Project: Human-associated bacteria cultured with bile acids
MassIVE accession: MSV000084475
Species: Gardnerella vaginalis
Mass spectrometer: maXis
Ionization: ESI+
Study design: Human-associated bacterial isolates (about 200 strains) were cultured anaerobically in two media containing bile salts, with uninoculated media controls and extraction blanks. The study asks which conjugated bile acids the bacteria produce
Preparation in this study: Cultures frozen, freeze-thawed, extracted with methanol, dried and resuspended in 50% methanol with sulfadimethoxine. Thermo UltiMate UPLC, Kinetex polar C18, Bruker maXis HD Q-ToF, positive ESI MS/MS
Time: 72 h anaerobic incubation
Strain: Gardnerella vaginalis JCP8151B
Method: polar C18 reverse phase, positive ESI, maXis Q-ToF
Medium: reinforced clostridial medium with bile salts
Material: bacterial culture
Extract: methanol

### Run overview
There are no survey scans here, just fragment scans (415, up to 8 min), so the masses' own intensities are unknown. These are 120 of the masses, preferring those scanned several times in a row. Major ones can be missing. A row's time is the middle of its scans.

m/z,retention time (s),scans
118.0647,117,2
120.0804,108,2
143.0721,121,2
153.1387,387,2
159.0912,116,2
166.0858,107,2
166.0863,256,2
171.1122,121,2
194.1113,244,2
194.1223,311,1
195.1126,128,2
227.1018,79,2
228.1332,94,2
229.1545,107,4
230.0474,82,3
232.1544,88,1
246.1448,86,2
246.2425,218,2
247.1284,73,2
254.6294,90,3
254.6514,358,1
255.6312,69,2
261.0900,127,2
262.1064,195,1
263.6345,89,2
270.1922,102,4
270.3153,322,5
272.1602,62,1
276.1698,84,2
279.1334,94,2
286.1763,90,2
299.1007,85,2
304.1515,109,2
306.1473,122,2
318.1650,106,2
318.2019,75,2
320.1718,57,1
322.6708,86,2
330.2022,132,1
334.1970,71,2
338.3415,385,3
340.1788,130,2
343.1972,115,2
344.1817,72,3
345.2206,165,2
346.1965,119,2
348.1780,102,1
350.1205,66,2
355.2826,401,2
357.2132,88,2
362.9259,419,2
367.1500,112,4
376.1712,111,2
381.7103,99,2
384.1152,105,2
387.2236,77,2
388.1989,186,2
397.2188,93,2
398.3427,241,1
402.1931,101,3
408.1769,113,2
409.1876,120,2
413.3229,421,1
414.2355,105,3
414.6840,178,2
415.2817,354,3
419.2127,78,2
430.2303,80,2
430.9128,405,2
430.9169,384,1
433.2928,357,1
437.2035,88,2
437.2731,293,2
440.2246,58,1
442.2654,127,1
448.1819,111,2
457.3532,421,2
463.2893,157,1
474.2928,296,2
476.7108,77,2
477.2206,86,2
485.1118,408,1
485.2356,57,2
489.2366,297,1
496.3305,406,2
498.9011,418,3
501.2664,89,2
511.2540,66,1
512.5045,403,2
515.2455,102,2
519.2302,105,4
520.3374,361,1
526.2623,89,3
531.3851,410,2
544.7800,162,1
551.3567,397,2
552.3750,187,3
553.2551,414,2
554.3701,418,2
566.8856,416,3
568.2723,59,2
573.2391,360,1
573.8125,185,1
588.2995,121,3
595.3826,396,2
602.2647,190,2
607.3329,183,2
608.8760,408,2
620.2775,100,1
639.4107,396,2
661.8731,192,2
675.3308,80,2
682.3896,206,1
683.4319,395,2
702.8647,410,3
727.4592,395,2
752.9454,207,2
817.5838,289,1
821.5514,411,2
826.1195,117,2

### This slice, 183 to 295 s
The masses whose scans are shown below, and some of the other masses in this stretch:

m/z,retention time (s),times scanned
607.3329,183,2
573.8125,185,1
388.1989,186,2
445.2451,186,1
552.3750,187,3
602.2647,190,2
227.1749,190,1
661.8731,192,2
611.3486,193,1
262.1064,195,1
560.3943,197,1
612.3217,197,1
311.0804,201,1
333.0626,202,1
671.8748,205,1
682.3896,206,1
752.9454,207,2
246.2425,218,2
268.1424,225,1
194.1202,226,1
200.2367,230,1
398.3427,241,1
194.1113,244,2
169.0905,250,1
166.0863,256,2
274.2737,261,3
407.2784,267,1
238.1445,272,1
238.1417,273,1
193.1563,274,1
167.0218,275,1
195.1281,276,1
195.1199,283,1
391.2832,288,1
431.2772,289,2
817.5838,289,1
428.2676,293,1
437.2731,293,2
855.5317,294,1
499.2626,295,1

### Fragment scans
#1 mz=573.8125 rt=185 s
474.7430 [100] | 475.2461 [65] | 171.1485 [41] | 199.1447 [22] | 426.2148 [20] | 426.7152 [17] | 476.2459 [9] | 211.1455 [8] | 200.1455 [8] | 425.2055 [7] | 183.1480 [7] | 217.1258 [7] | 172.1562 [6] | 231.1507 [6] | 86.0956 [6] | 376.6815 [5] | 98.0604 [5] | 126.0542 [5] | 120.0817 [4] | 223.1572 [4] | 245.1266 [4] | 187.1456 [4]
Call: By mass alone: 98.0604 C5H8NO+, 86.0956 C5H12N+. No formula scored well. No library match.

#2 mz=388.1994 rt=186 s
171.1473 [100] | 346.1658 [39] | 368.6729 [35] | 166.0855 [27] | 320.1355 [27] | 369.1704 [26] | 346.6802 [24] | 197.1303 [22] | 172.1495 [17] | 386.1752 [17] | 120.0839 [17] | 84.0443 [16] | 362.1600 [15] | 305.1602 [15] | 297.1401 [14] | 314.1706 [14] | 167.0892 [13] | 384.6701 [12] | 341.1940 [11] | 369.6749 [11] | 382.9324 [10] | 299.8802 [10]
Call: Precursor loses C5H8 to 320.1355. By mass alone: 84.0443 C4H6NO+. Commonly read as 84.0443 (glutamate or glutamine fragment), though other structures fit. No formula scored well. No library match.

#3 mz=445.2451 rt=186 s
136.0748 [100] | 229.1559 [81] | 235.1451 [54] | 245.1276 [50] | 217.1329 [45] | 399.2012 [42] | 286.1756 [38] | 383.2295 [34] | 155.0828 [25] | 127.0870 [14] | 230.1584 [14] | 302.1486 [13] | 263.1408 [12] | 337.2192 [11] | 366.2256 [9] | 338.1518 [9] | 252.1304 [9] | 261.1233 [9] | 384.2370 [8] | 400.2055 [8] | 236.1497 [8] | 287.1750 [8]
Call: Precursor loses C2H6O to 399.2012. By mass alone: 127.0870 C6H11N2O+. No formula scored well. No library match.

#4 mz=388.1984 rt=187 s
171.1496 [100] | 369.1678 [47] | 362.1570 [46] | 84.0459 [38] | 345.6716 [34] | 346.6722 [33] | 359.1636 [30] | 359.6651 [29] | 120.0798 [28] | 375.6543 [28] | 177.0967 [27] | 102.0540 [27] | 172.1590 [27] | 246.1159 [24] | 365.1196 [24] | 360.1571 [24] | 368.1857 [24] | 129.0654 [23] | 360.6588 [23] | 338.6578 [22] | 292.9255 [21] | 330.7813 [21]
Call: By mass alone: 171.1496 C9H19N2O+, 129.0654 C5H9N2O2+, 102.0540 C4H8NO2+. No formula scored well. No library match.

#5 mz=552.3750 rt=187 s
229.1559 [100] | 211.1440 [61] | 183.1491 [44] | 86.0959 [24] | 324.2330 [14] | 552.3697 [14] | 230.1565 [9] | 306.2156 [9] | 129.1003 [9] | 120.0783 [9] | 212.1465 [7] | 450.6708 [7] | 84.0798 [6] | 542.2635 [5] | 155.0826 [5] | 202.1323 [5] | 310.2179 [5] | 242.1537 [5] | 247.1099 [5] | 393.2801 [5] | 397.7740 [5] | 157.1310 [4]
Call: Likely formula C28H49N5O6 ([M+H]+, ion C28H50N5O6+). A better scan would help confirm this.
Ranked candidates for C28H49N5O6 [M+H]+: CCC(C)C(N)C(=O)N1CCCC1C(=O)NC(C(=O)N1CCCC1C(=O)NC(C(=O)O)C(C)CC)C(C)CC (in silico), p=12%; other, p=88%

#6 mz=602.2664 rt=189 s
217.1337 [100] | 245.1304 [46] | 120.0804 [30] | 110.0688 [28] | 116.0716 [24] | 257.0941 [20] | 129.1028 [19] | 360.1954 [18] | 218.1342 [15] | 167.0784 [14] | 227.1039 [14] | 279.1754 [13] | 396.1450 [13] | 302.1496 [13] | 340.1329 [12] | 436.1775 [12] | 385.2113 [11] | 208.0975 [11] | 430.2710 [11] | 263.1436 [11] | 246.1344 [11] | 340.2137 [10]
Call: Likely formula C29H39N5O7S ([M+H]+, ion C29H40N5O7S+). A better scan would help confirm this.
Ranked candidates for C29H39N5O7S [M+H]+: CSCCC(NC(=O)C1CCC(=O)N1)C(=O)N1CCCC1C(=O)NC(Cc1ccccc1)C(=O)N1CCCC1C(=O)O (in silico), p=18%; other, p=82%

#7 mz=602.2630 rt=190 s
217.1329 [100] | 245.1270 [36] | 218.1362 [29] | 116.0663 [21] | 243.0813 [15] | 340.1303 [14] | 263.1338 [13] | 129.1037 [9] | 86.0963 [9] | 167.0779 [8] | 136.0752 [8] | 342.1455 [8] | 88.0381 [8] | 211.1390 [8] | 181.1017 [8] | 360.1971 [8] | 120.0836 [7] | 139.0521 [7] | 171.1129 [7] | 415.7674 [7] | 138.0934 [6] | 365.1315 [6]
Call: Likely formula C29H39N5O7S ([M+H]+, ion C29H40N5O7S+). A better scan would help confirm this.
Ranked candidates for C29H39N5O7S [M+H]+: CSCCC(NC(=O)C1CCC(=O)N1)C(=O)N1CCCC1C(=O)NC(Cc1ccccc1)C(=O)N1CCCC1C(=O)O (in silico), p=18%; other, p=82%

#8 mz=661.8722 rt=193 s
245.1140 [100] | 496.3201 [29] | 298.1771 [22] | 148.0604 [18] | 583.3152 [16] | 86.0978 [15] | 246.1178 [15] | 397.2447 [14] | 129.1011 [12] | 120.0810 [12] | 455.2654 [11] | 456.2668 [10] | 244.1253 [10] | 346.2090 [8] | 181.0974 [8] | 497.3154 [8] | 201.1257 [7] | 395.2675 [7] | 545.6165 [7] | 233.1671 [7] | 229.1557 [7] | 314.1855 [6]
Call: By mass alone: 120.0810 C8H10N+. No formula scored well. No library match.

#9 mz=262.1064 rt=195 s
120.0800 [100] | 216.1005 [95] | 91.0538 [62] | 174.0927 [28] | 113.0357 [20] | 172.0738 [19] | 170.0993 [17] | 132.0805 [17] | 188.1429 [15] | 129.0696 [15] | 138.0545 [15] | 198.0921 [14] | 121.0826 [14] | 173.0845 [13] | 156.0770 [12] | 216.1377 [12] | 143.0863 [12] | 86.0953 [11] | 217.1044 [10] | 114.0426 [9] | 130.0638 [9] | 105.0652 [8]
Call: Precursor loses CH2O2 to 216.1005. Best ion formula, uncertain: C14H16NO4+. A better scan would help confirm this.

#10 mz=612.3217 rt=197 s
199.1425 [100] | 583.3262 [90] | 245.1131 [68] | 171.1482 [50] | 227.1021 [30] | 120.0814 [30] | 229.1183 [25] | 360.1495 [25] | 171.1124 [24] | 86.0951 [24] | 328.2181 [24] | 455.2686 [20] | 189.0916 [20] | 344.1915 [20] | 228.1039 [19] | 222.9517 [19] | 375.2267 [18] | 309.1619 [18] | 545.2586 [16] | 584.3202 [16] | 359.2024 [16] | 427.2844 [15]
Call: By mass alone: 120.0814 C8H10N+. Commonly read as 120.0814 (phenylalanine immonium), though other structures fit. No formula scored well. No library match.

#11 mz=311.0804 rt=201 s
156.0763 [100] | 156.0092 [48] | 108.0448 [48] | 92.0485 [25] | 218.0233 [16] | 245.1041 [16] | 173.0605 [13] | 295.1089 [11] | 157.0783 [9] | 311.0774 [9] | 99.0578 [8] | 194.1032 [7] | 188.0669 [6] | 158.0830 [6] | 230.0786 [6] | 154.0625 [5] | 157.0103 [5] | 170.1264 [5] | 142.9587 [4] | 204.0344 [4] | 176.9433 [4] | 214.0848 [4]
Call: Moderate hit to Sulfadimethoxine, COc1cc(NS(=O)(=O)c2ccc(N)cc2)nc(OC)n1; C12H14N4O4S as [M+H]+. The formula is firmer than the structure. Ambiguous: Sulfadoxine (COc1ncnc(NS(=O)(=O)c2ccc(N)cc2)c1OC) fits too. Belongs to Benzenoids > Benzene and substituted derivatives.

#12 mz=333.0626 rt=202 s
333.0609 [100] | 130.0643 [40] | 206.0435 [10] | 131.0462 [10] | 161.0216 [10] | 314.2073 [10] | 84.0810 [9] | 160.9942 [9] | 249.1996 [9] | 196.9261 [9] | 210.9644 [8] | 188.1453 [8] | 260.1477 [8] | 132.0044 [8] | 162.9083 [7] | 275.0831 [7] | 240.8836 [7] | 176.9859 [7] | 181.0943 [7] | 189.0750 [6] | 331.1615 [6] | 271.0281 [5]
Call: Elutes with scan 11, and together they fit one molecule, C12H14N4O4S, as [M+H]+ there and [M+Na]+ here. Going by this scan only: By mass alone: 130.0643 C9H8N+, 84.0810 C5H10N+. Commonly read as 130.0643 (indole methylene), 84.0810 (lysine or pipecolate immonium), though other structures fit. No formula scored well. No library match.

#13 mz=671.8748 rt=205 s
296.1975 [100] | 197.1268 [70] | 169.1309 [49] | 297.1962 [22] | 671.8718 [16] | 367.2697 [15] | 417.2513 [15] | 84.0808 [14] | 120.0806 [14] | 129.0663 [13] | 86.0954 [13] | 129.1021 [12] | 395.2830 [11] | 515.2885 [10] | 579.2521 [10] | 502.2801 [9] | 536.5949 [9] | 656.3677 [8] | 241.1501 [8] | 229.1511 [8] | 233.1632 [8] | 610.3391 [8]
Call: By mass alone: 120.0806 C8H10N+, 84.0808 C5H10N+. No formula scored well. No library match.

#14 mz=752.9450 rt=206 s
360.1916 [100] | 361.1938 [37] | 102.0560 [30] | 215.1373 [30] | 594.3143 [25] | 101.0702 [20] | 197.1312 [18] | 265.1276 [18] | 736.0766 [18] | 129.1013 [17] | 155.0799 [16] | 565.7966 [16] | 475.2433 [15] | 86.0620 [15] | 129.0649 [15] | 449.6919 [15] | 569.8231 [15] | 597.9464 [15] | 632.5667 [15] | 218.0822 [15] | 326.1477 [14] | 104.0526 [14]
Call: By mass alone: 129.0649 C5H9N2O2+, 101.0702 C4H9N2O+. No formula scored well. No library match.

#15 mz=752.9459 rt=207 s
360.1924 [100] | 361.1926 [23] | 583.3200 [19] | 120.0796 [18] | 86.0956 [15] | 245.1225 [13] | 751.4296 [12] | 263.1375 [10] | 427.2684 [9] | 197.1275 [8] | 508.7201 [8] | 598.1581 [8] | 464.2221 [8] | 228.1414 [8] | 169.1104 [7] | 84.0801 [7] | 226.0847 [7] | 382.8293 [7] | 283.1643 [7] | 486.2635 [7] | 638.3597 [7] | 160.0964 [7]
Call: By mass alone: 86.0956 C5H12N+, 84.0801 C5H10N+. No formula scored well. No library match.

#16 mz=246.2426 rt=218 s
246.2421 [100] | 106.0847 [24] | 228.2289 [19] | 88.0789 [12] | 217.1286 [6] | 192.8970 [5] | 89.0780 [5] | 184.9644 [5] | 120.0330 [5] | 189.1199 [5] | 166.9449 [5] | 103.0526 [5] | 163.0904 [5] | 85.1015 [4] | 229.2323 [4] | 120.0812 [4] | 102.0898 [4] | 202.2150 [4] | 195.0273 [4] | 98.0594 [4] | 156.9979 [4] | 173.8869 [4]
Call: Best ion formula, uncertain: C14H32NO2+.

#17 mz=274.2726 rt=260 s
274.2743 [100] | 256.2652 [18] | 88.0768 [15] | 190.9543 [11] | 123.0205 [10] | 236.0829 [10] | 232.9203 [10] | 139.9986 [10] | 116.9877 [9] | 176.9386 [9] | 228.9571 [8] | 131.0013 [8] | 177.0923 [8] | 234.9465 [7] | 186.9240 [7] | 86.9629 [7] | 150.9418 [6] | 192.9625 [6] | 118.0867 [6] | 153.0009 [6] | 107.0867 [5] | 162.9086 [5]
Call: The ion is C16H36NO2+. A better scan would help confirm this.

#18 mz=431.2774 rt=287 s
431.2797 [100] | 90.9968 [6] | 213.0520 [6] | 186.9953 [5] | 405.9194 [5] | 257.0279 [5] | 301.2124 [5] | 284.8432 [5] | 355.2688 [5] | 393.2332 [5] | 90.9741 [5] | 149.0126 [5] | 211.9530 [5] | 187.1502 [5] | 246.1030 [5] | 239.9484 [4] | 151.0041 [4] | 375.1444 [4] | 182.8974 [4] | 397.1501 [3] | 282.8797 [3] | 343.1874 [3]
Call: Best ion formula, uncertain: C24H40NaO5+. A better scan would help confirm this.

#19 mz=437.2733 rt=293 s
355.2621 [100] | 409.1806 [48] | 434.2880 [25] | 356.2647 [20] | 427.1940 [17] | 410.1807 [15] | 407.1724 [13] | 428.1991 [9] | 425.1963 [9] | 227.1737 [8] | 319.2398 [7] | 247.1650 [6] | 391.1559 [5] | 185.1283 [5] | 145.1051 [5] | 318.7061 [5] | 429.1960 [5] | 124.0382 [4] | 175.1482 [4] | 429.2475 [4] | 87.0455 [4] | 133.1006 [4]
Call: Best ion formula, uncertain: C25H41O4S+. A better scan would help confirm this. Some main peaks are unassigned, so the spectrum may be mixed.

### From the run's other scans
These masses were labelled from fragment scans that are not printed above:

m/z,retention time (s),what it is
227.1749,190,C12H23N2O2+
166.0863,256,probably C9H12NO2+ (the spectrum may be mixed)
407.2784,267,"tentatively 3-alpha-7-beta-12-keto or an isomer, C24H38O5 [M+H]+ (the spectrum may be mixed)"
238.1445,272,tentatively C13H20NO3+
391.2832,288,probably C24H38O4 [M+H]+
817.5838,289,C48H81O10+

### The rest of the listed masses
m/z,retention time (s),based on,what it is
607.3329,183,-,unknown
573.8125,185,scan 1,unknown
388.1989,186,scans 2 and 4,unknown
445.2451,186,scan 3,unknown
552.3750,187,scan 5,probably C28H49N5O6 [M+H]+
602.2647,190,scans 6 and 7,probably C29H39N5O7S [M+H]+
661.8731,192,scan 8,unknown
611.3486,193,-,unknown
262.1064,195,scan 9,tentatively C14H16NO4+
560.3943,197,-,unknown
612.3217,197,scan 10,unknown
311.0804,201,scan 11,"tentatively Sulfadimethoxine or an isomer, C12H14N4O4S [M+H]+, often an added standard"
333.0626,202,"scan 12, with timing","probably [M+Na]+ of the molecule that gives 311.0804 (tentatively Sulfadimethoxine or an isomer), often an added standard"
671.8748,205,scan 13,unknown
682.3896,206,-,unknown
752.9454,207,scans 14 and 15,unknown
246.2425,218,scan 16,tentatively C14H32NO2+
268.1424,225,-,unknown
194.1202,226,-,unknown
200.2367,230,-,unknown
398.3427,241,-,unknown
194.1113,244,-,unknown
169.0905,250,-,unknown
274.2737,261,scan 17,probably C16H36NO2+
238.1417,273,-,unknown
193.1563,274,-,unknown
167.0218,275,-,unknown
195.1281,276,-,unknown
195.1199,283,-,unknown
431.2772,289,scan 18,tentatively C24H40NaO5+
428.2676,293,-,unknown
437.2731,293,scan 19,tentatively C25H41O4S+ (the spectrum may be mixed)
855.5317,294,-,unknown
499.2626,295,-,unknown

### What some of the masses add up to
- At 201 s, 2 masses probably come from one molecule, tentatively Sulfadimethoxine or an isomer (C12H14N4O4S), often an added standard: 311.0804 [M+H]+ and 333.0626 [M+Na]+.